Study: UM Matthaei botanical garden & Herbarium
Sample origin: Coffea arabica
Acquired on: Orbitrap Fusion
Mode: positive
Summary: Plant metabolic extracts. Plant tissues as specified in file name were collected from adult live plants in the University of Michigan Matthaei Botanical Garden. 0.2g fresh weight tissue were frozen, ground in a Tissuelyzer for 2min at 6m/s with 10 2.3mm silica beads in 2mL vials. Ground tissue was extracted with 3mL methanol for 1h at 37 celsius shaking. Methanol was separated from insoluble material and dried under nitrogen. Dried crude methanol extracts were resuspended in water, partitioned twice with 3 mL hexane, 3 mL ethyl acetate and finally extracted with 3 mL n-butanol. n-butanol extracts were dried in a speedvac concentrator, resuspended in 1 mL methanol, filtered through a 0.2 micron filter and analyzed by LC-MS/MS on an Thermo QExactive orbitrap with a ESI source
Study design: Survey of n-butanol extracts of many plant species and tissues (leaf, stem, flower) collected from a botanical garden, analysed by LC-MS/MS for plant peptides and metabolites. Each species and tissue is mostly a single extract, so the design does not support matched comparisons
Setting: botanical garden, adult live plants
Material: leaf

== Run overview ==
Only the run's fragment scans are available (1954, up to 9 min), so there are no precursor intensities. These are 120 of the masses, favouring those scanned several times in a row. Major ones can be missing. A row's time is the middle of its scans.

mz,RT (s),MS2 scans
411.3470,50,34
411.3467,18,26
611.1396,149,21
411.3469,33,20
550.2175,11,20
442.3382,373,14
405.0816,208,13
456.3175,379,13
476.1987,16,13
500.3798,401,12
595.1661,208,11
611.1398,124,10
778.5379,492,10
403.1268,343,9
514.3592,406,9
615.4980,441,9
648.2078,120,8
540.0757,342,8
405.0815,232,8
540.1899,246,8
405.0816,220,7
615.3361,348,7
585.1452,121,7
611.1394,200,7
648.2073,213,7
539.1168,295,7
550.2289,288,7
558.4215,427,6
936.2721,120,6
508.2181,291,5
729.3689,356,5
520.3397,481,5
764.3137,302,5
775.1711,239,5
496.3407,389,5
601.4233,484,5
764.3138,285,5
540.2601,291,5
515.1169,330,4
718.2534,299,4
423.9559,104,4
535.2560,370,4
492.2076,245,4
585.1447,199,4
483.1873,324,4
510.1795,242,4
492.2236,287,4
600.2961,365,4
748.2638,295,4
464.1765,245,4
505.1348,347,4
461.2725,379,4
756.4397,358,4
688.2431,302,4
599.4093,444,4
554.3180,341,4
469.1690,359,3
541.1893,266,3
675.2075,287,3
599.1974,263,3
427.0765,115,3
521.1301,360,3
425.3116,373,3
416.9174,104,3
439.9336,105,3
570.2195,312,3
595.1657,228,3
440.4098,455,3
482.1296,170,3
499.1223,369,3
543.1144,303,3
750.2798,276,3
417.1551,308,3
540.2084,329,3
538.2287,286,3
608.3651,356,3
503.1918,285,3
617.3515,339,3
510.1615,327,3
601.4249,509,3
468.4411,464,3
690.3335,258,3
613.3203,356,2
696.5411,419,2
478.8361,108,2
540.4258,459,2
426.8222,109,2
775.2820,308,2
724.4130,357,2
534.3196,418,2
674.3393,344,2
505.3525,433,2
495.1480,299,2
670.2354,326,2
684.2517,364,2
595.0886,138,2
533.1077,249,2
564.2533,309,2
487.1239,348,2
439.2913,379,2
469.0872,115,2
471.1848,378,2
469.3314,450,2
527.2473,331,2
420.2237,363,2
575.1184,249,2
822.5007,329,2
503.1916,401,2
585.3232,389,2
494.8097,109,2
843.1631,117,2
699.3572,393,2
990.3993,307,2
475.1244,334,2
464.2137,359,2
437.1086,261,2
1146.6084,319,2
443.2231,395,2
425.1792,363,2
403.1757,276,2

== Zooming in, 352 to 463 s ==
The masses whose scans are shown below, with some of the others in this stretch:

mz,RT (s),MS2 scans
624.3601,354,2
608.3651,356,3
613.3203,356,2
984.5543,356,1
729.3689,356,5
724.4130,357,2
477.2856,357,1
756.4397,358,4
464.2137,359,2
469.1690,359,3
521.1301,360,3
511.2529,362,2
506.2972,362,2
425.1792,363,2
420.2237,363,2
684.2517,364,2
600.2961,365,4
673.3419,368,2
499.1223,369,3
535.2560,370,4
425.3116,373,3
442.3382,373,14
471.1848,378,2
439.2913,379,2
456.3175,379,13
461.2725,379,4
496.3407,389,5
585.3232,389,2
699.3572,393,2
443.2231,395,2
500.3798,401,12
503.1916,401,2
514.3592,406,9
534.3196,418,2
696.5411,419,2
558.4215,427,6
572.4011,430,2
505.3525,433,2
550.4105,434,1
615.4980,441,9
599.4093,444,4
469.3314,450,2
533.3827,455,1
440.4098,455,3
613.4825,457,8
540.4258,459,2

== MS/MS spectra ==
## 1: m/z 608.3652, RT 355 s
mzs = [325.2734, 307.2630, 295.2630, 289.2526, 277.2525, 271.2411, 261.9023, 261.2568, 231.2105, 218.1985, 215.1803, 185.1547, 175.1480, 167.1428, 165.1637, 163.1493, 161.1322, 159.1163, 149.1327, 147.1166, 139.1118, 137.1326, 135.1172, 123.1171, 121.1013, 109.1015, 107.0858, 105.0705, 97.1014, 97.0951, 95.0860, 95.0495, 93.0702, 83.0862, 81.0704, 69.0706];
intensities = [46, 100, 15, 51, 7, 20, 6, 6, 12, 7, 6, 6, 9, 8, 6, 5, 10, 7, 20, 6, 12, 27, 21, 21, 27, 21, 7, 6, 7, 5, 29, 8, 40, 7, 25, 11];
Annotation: Tentative composition C29H54NO12+. (p = 0.56).
Assigned peaks:
  69.0706 = C5H9+
  81.0704 = C6H9+
  83.0862 = C6H11+
  93.0702 = C7H9+
  95.0495 = C6H7O+
  95.0860 = C7H11+
  97.1014 = C7H13+
  105.0705 = C8H9+
  107.0858 = C8H11+
  109.1015 = C8H13+
  121.1013 = C9H13+
  123.1171 = C9H15+
  135.1172 = C10H15+
  137.1326 = C10H17+
  139.1118 = C9H15O+
  147.1166 = C11H15+
  149.1327 = C11H17+
  159.1163 = C12H15+
  161.1322 = C12H17+
  165.1637 = C12H21+
  167.1428 = C11H19O+
  175.1480 = C13H19+
  215.1803 = C16H23+
  231.2105 = C17H27+
  261.2568 = C19H33+
  271.2411 = C20H31+
  277.2525 = C19H33O+
  289.2526 = C20H33O+
  295.2630 = C19H35O2+
  307.2630 = C20H35O2+
  325.2734 = C20H37O3+

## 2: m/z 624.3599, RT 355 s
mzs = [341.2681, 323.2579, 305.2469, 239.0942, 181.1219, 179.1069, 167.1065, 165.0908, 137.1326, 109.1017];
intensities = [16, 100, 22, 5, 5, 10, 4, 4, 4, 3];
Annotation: Tentative composition C29H54NO13+. Another ion of the same compound would help confirm this. (p = 0.66).
Assigned peaks:
  137.1326 = C10H17+
  165.0908 = C10H13O2+
  179.1069 = C11H15O2+
  181.1219 = C11H17O2+
  305.2469 = C20H33O2+
  323.2579 = C20H35O3+
  341.2681 = C20H37O4+

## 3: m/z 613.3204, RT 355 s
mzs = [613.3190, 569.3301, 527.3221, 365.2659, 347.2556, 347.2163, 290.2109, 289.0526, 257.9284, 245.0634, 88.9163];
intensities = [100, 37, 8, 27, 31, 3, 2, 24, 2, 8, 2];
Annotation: Ion C29H50NaO12+, likely [M+Na]+ of C29H50O12; structure open. (p = 0.80).
Assigned peaks:
  245.0634 = C8H14NaO7+
  289.0526 = C9H14NaO9+
  347.2556 = C20H36NaO3+
  365.2659 = C20H38NaO4+
  527.3221 = C28H47O9+ (CH3NaO3 lost)
  569.3301 = C28H50NaO10+ (CO2 lost)
  613.3190 = precursor

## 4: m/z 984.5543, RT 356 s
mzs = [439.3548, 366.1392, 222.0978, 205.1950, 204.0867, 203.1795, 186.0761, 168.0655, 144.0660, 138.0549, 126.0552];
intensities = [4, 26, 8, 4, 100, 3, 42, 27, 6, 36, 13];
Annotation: Tentatively CC(=O)NC1C(OC2CCC3(C)C(CCC4(C)C3CC=C3C5CC(C)(C)CCC5(C(=O)O)CCC34C)C2(C)C)OC(CO)C(OC2OC(CO)C(O)C(O)C2O)C1OC1OC(CO)C(O)C(O)C1O or a related isomer (C50H81NO18, [M+H]+). (p = 0.51).
Assigned peaks:
  126.0552 = C6H8NO2+
  138.0549 = C7H8NO2+
  144.0660 = C6H10NO3+
  168.0655 = C8H10NO3+
  186.0761 = C8H12NO4+
  204.0867 = C8H14NO5+
  222.0978 = C8H16NO6+
  366.1392 = C14H24NO10+

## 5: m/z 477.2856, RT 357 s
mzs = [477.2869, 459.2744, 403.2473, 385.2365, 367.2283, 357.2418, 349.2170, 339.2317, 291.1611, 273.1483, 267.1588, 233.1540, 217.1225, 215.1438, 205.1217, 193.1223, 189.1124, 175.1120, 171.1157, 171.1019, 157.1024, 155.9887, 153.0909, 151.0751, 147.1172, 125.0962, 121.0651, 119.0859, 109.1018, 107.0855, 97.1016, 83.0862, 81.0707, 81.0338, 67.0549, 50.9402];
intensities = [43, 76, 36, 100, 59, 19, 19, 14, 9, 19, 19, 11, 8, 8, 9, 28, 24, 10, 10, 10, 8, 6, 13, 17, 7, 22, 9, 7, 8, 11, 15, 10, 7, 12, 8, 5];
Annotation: Composition C27H41O7+; not identified further. (p = 0.99).
Assigned peaks:
  67.0549 = C5H7+
  81.0338 = C5H5O+
  81.0707 = C6H9+
  83.0862 = C6H11+
  97.1016 = C7H13+
  107.0855 = C8H11+
  109.1018 = C8H13+
  119.0859 = C9H11+
  121.0651 = C8H9O+
  125.0962 = C8H13O+
  147.1172 = C11H15+
  151.0751 = C9H11O2+
  153.0909 = C9H13O2+
  171.1019 = C9H15O3+
  175.1120 = C12H15O+
  189.1124 = C9H17O4+
  193.1223 = C12H17O2+
  205.1217 = C13H17O2+
  215.1438 = C15H19O+
  217.1225 = C14H17O2+
  233.1540 = C15H21O2+
  267.1588 = C15H23O4+
  273.1483 = C17H21O3+
  339.2317 = C23H31O2+
  349.2170 = C24H29O2+
  357.2418 = C23H33O3+
  367.2283 = C24H31O3+
  385.2365 = C24H33O4+ (C3H8O3 lost)
  403.2473 = C24H35O5+ (C3H6O2 lost)
  459.2744 = C27H39O6+ (H2O lost)
  477.2869 = precursor

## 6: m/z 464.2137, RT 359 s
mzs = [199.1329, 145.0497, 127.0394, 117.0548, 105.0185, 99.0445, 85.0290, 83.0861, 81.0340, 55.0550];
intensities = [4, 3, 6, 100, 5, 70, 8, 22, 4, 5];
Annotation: Ion C20H34NO11+, likely [M+NH4]+ of C20H30O11; structure open. (p = 0.96).
Assigned peaks:
  55.0550 = C4H7+
  81.0340 = C5H5O+
  83.0861 = C6H11+
  85.0290 = C4H5O2+
  99.0445 = C5H7O2+
  105.0185 = C3H5O4+
  117.0548 = C5H9O3+
  127.0394 = C6H7O3+

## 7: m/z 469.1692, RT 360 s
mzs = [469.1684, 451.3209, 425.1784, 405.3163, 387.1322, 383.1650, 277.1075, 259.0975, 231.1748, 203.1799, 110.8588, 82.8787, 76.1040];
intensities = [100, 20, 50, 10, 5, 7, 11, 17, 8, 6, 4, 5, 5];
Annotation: Appears at about the same time as scan 6, and together they fit one molecule, C20H30O11, as [M+NH4]+ there and [M+Na]+ here. That would make the ion C20H30NaO11+.
Assigned peaks:
  203.1799 = C15H23+
  231.1748 = C16H23O+
  277.1075 = C15H17O5+
  425.1784 = C19H30NaO9+ (CO2 lost)
  469.1684 = precursor

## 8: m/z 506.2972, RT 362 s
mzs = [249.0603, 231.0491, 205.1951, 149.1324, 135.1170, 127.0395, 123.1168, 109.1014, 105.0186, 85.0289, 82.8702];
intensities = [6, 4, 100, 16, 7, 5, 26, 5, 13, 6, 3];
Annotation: Ion C24H44NO10+, likely [M+NH4]+ of C24H40O10; structure open. (p = 0.99).
Assigned peaks:
  85.0289 = C4H5O2+
  105.0186 = C3H5O4+
  109.1014 = C8H13+
  123.1168 = C9H15+
  127.0395 = C6H7O3+
  135.1170 = C10H15+
  149.1324 = C11H17+
  205.1951 = C15H25+
  231.0491 = C9H11O7+
  249.0603 = C9H13O8+

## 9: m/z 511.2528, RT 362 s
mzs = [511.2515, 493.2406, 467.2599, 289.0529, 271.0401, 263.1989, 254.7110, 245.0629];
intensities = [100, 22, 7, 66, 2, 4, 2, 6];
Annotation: Comes out with scan 8, and the two masses fit one molecule, C24H40O10, as [M+NH4]+ there and [M+Na]+ here. The ion is then C24H40NaO10+.
Assigned peaks:
  245.0629 = C8H14NaO7+
  263.1989 = C15H28NaO2+
  289.0529 = C9H14NaO9+
  467.2599 = C23H40NaO8+ (CO2 lost)
  493.2406 = C24H38NaO9+ (H2O lost)
  511.2515 = precursor

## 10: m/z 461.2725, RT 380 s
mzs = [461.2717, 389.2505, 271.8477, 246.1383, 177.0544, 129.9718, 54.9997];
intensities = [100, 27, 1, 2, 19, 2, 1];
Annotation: Ion C21H42NaO9+, likely [M+Na]+ of C21H42O9; structure open. Another ion of the same compound would help confirm this. (p = 0.93).
Assigned peaks:
  177.0544 = C10H9O3+
  389.2505 = C18H38NaO7+ (C3H4O2 lost)
  461.2717 = precursor

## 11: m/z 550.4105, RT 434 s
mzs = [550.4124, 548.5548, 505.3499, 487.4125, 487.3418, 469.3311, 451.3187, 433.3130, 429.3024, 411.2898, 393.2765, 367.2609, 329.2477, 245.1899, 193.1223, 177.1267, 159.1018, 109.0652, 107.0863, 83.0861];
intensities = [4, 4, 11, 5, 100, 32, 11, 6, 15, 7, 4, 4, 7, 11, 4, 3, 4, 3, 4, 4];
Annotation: Tentative composition C32H56NO6+. (p = 0.80).
Assigned peaks:
  159.1018 = C8H15O3+
  193.1223 = C12H17O2+
  245.1899 = C17H25O+
  329.2477 = C22H33O2+
  469.3311 = C30H45O4+
  487.3418 = C30H47O5+
  550.4124 = precursor

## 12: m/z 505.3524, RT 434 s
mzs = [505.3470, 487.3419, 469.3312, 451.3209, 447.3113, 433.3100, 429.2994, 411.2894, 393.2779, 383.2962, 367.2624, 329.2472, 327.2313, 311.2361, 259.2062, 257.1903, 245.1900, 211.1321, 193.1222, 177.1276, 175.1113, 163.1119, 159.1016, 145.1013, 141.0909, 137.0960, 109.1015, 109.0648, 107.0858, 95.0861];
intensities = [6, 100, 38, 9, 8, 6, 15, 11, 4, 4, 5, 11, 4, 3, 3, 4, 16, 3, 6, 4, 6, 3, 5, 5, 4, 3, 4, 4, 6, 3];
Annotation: Composition C30H49O6+; not identified further. (p = 1.00).
Assigned peaks:
  107.0858 = C8H11+
  141.0909 = C8H13O2+
  145.1013 = C11H13+
  159.1016 = C8H15O3+
  175.1113 = C12H15O+
  193.1222 = C12H17O2+
  245.1900 = C17H25O+
  327.2313 = C22H31O2+
  329.2472 = C22H33O2+
  383.2962 = C26H39O2+
  393.2779 = C27H37O2+
  411.2894 = C27H39O3+
  429.2994 = C27H41O4+ (C3H8O2 lost)
  433.3100 = C30H41O2+
  447.3113 = C27H43O5+ (C3H6O lost)
  451.3209 = C30H43O3+ (3 H2O lost)
  469.3312 = C30H45O4+ (2 H2O lost)
  487.3419 = C30H47O5+ (H2O lost)
  505.3470 = precursor

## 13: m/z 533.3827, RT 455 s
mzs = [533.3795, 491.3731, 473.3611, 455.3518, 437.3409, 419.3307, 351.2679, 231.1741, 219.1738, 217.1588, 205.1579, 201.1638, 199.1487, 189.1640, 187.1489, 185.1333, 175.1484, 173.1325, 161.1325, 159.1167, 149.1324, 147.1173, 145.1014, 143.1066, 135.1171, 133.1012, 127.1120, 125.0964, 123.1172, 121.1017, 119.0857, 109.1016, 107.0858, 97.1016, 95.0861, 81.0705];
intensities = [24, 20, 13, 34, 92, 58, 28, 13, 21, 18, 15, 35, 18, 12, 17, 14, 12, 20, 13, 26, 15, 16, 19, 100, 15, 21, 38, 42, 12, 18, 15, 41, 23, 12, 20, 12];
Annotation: Ion C32H53O6+, likely [M+H]+ of C32H52O6; structure open. (p = 0.73). Likely class: Prenol lipids.
Assigned peaks:
  81.0705 = C6H9+
  95.0861 = C7H11+
  97.1016 = C7H13+
  107.0858 = C8H11+
  109.1016 = C8H13+
  119.0857 = C9H11+
  121.1017 = C9H13+
  123.1172 = C9H15+
  125.0964 = C8H13O+
  127.1120 = C8H15O+
  133.1012 = C10H13+
  135.1171 = C10H15+
  143.1066 = C8H15O2+
  145.1014 = C11H13+
  147.1173 = C11H15+
  149.1324 = C11H17+
  159.1167 = C12H15+
  161.1325 = C12H17+
  173.1325 = C13H17+
  175.1484 = C13H19+
  185.1333 = C14H17+
  187.1489 = C14H19+
  189.1640 = C14H21+
  199.1487 = C15H19+
  201.1638 = C15H21+
  205.1579 = C14H21O+
  217.1588 = C15H21O+
  219.1738 = C15H23O+
  231.1741 = C16H23O+
  419.3307 = C30H43O+
  437.3409 = C30H45O2+
  455.3518 = C30H47O3+ (C2H6O3 lost)
  473.3611 = C30H49O4+ (C2H4O2 lost)
  491.3731 = C30H51O5+ (C2H2O lost)
  533.3795 = precursor

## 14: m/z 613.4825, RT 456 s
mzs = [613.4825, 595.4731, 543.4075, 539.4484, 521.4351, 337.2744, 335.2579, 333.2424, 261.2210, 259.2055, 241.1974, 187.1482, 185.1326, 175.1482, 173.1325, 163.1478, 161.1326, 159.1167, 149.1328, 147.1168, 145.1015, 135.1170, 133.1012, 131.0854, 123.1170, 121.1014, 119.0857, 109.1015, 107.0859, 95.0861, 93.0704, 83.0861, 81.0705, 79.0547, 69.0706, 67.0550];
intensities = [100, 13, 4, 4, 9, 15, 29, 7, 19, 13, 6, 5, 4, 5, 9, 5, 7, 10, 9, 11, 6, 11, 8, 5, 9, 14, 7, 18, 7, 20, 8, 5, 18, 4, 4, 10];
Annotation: Ion C39H65O5+, likely [M+H]+ of C39H64O5; structure open. (p = 0.98).
Assigned peaks:
  67.0550 = C5H7+
  69.0706 = C5H9+
  79.0547 = C6H7+
  81.0705 = C6H9+
  83.0861 = C6H11+
  93.0704 = C7H9+
  95.0861 = C7H11+
  107.0859 = C8H11+
  109.1015 = C8H13+
  119.0857 = C9H11+
  121.1014 = C9H13+
  123.1170 = C9H15+
  131.0854 = C10H11+
  133.1012 = C10H13+
  135.1170 = C10H15+
  145.1015 = C11H13+
  147.1168 = C11H15+
  149.1328 = C11H17+
  159.1167 = C12H15+
  161.1326 = C12H17+
  163.1478 = C12H19+
  173.1325 = C13H17+
  175.1482 = C13H19+
  185.1326 = C14H17+
  187.1482 = C14H19+
  259.2055 = C18H27O+
  261.2210 = C18H29O+
  333.2424 = C21H33O3+
  335.2579 = C21H35O3+
  337.2744 = C21H37O3+
  521.4351 = C36H57O2+ (C3H8O3 lost)
  539.4484 = C36H59O3+ (C3H6O2 lost)
  595.4731 = C39H63O4+ (H2O lost)
  613.4825 = precursor

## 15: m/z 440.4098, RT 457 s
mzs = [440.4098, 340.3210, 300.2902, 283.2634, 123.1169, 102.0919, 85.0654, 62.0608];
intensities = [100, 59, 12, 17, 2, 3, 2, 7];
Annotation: Ion C27H54NO3+, likely [M+H]+ of C27H53NO3; structure open. (p = 0.97).
Assigned peaks:
  62.0608 = C2H8NO+
  102.0919 = C5H12NO+
  283.2634 = C18H35O2+
  300.2902 = C18H38NO2+
  340.3210 = C21H42NO2+
  440.4098 = precursor
Candidates for C27H53NO3 [M+H]+, with the chance of each:
  CCCCCCCCCCCCCCCC(=O)OCCN1C(C)(C)CC(O)CC1(C)C (in silico): 0.20
  none of these: 0.80

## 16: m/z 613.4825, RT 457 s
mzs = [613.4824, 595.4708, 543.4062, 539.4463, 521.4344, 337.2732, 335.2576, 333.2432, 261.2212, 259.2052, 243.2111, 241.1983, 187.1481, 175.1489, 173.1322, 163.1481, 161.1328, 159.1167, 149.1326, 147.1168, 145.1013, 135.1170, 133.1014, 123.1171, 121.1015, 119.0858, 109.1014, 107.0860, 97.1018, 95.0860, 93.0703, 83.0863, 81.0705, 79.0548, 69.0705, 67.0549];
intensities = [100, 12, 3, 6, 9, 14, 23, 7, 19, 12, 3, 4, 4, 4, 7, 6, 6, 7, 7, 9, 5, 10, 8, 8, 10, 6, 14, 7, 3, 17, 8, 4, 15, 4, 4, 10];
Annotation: Ion C39H65O5+, likely [M+H]+ of C39H64O5; structure open. (p = 0.98).
Assigned peaks:
  67.0549 = C5H7+
  69.0705 = C5H9+
  79.0548 = C6H7+
  81.0705 = C6H9+
  83.0863 = C6H11+
  93.0703 = C7H9+
  95.0860 = C7H11+
  97.1018 = C7H13+
  107.0860 = C8H11+
  109.1014 = C8H13+
  119.0858 = C9H11+
  121.1015 = C9H13+
  123.1171 = C9H15+
  133.1014 = C10H13+
  135.1170 = C10H15+
  145.1013 = C11H13+
  147.1168 = C11H15+
  149.1326 = C11H17+
  159.1167 = C12H15+
  161.1328 = C12H17+
  163.1481 = C12H19+
  173.1322 = C13H17+
  175.1489 = C13H19+
  187.1481 = C14H19+
  243.2111 = C18H27+
  259.2052 = C18H27O+
  261.2212 = C18H29O+
  333.2432 = C21H33O3+
  335.2576 = C21H35O3+
  337.2732 = C21H37O3+
  521.4344 = C36H57O2+ (C3H8O3 lost)
  539.4463 = C36H59O3+ (C3H6O2 lost)
  543.4062 = C34H55O5+ (C5H10 lost)
  595.4708 = C39H63O4+ (H2O lost)
  613.4824 = precursor

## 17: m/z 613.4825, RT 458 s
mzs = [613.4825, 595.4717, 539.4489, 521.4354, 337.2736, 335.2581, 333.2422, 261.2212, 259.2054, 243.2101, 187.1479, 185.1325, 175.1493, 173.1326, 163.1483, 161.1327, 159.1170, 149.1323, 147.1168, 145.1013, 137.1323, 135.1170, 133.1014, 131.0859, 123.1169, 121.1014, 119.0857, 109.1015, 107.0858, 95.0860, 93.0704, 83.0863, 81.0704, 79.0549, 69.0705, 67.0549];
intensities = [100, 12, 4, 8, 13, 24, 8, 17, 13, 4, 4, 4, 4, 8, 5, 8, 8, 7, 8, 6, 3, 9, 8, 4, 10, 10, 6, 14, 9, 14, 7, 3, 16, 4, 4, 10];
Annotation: Ion C39H65O5+, likely [M+H]+ of C39H64O5; structure open. (p = 0.98). Likely class: Glycerolipids.
Assigned peaks:
  67.0549 = C5H7+
  69.0705 = C5H9+
  79.0549 = C6H7+
  81.0704 = C6H9+
  83.0863 = C6H11+
  93.0704 = C7H9+
  95.0860 = C7H11+
  107.0858 = C8H11+
  109.1015 = C8H13+
  119.0857 = C9H11+
  121.1014 = C9H13+
  123.1169 = C9H15+
  131.0859 = C10H11+
  133.1014 = C10H13+
  135.1170 = C10H15+
  137.1323 = C10H17+
  145.1013 = C11H13+
  147.1168 = C11H15+
  149.1323 = C11H17+
  159.1170 = C12H15+
  161.1327 = C12H17+
  163.1483 = C12H19+
  173.1326 = C13H17+
  185.1325 = C14H17+
  187.1479 = C14H19+
  243.2101 = C18H27+
  259.2054 = C18H27O+
  261.2212 = C18H29O+
  333.2422 = C21H33O3+
  335.2581 = C21H35O3+
  337.2736 = C21H37O3+
  521.4354 = C36H57O2+ (C3H8O3 lost)
  595.4717 = C39H63O4+ (H2O lost)
  613.4825 = precursor

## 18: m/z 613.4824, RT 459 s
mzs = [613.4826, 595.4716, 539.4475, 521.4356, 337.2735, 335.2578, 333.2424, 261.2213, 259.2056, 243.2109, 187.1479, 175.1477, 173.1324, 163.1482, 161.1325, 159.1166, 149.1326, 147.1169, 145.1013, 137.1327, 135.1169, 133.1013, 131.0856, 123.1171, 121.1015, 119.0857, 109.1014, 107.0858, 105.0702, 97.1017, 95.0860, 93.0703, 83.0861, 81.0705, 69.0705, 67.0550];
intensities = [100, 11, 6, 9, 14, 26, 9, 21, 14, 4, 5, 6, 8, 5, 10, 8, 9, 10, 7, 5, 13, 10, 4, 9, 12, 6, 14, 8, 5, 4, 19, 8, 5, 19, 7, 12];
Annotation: Ion C39H65O5+, likely [M+H]+ of C39H64O5; structure open. (p = 0.98).
Assigned peaks:
  67.0550 = C5H7+
  69.0705 = C5H9+
  81.0705 = C6H9+
  83.0861 = C6H11+
  93.0703 = C7H9+
  95.0860 = C7H11+
  97.1017 = C7H13+
  105.0702 = C8H9+
  107.0858 = C8H11+
  109.1014 = C8H13+
  119.0857 = C9H11+
  121.1015 = C9H13+
  123.1171 = C9H15+
  131.0856 = C10H11+
  133.1013 = C10H13+
  135.1169 = C10H15+
  137.1327 = C10H17+
  145.1013 = C11H13+
  147.1169 = C11H15+
  149.1326 = C11H17+
  159.1166 = C12H15+
  161.1325 = C12H17+
  163.1482 = C12H19+
  173.1324 = C13H17+
  175.1477 = C13H19+
  187.1479 = C14H19+
  243.2109 = C18H27+
  259.2056 = C18H27O+
  261.2213 = C18H29O+
  333.2424 = C21H33O3+
  335.2578 = C21H35O3+
  337.2735 = C21H37O3+
  521.4356 = C36H57O2+ (C3H8O3 lost)
  539.4475 = C36H59O3+ (C3H6O2 lost)
  595.4716 = C39H63O4+ (H2O lost)
  613.4826 = precursor

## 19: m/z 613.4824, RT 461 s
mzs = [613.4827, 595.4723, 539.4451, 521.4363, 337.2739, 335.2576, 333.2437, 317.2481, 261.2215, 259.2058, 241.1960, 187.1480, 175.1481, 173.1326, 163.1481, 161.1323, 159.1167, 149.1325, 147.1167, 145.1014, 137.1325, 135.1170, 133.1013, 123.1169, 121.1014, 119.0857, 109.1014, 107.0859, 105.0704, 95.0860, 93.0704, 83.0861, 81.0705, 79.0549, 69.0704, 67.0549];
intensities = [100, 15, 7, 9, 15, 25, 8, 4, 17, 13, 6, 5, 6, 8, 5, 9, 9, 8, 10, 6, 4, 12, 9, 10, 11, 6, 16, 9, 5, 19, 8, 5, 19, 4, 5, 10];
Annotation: Ion C39H65O5+, likely [M+H]+ of C39H64O5; structure open. (p = 0.98).
Assigned peaks:
  67.0549 = C5H7+
  69.0704 = C5H9+
  79.0549 = C6H7+
  81.0705 = C6H9+
  83.0861 = C6H11+
  93.0704 = C7H9+
  95.0860 = C7H11+
  105.0704 = C8H9+
  107.0859 = C8H11+
  109.1014 = C8H13+
  119.0857 = C9H11+
  121.1014 = C9H13+
  123.1169 = C9H15+
  133.1013 = C10H13+
  135.1170 = C10H15+
  137.1325 = C10H17+
  145.1014 = C11H13+
  147.1167 = C11H15+
  149.1325 = C11H17+
  159.1167 = C12H15+
  161.1323 = C12H17+
  163.1481 = C12H19+
  173.1326 = C13H17+
  175.1481 = C13H19+
  187.1480 = C14H19+
  241.1960 = C18H25+
  259.2058 = C18H27O+
  261.2215 = C18H29O+
  317.2481 = C21H33O2+
  333.2437 = C21H33O3+
  335.2576 = C21H35O3+
  337.2739 = C21H37O3+
  521.4363 = C36H57O2+ (C3H8O3 lost)
  539.4451 = C36H59O3+ (C3H6O2 lost)
  595.4723 = C39H63O4+ (H2O lost)
  613.4827 = precursor

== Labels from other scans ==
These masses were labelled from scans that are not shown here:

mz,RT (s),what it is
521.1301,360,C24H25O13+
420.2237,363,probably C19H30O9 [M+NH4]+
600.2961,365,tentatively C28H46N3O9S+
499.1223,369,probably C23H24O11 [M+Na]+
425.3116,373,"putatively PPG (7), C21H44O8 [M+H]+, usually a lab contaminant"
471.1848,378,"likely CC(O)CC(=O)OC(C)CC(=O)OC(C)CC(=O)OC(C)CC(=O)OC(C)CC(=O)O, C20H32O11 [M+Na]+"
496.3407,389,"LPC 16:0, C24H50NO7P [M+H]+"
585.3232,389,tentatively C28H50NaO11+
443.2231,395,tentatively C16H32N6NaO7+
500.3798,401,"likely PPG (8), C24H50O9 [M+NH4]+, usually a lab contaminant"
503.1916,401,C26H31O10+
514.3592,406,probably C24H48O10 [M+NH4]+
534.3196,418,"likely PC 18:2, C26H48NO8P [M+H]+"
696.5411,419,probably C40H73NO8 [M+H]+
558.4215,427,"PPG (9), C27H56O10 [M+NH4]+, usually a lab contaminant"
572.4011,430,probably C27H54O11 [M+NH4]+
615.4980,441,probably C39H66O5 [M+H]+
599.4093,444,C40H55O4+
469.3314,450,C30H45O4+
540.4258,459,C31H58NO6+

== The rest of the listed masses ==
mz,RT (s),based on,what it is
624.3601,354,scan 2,tentatively C29H54NO13+
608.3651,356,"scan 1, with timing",probably [M+NH4]+ of the molecule that gives 613.3203 (C29H50O12)
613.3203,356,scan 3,probably C29H50O12 [M+Na]+
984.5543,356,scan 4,"tentatively CC(=O)NC1C(OC2CCC3(C)C(CCC4(C)C3CC=C3C5CC(C)(C)CCC5(C(=O)O)CCC34C)C2(C)C)OC(CO)C(OC2OC(CO)C(O)C(O)C2O)C1OC1OC(CO)C(O)C(O)C1O or an isomer, C50H81NO18 [M+H]+"
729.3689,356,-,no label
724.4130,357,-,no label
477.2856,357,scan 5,C27H41O7+
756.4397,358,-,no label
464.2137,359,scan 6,probably C20H30O11 [M+NH4]+
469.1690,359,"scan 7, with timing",probably [M+Na]+ of the molecule that gives 464.2137 (C20H30O11)
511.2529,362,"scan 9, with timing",probably [M+Na]+ of the molecule that gives 506.2972 (C24H40O10)
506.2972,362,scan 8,probably C24H40O10 [M+NH4]+
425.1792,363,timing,probably [M+Na]+ of the molecule that gives 420.2237 (C19H30O9)
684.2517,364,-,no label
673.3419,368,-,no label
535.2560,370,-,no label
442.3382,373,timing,"probably [M+NH4]+ of the molecule that gives 425.3116 (putatively PPG (7)), usually a lab contaminant"
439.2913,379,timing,probably [M+H]+ of the molecule that gives 461.2725 (C21H42O9)
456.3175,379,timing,probably [M+NH4]+ of the molecule that gives 461.2725 (C21H42O9)
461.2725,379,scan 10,probably C21H42O9 [M+Na]+
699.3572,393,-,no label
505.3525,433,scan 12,C30H49O6+
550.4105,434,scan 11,tentatively C32H56NO6+
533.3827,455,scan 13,probably C32H52O6 [M+H]+
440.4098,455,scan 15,probably C27H53NO3 [M+H]+
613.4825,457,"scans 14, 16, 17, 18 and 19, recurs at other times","probably C39H64O5 [M+H]+ (perhaps background, or a peak's tail)"

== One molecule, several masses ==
- At 356 s, 2 masses probably come from one molecule, C29H50O12: 613.3203 [M+Na]+ and 608.3651 [M+NH4]+.
- At 359 s, 2 masses probably come from one molecule, C20H30O11: 464.2137 [M+NH4]+ and 469.1690 [M+Na]+.
- At 362 s, 2 masses probably come from one molecule, C24H40O10: 506.2972 [M+NH4]+ and 511.2529 [M+Na]+.
- At 363 s, 2 masses probably come from one molecule, C19H30O9: 420.2237 [M+NH4]+ and 425.1792 [M+Na]+.
- At 373 s, 2 masses probably come from one molecule, putatively PPG (7) (C21H44O8), usually a lab contaminant: 425.3116 [M+H]+ and 442.3382 [M+NH4]+.
- At 379 s, 3 masses probably come from one molecule, C21H42O9: 461.2725 [M+Na]+, 439.2913 [M+H]+ and 456.3175 [M+NH4]+.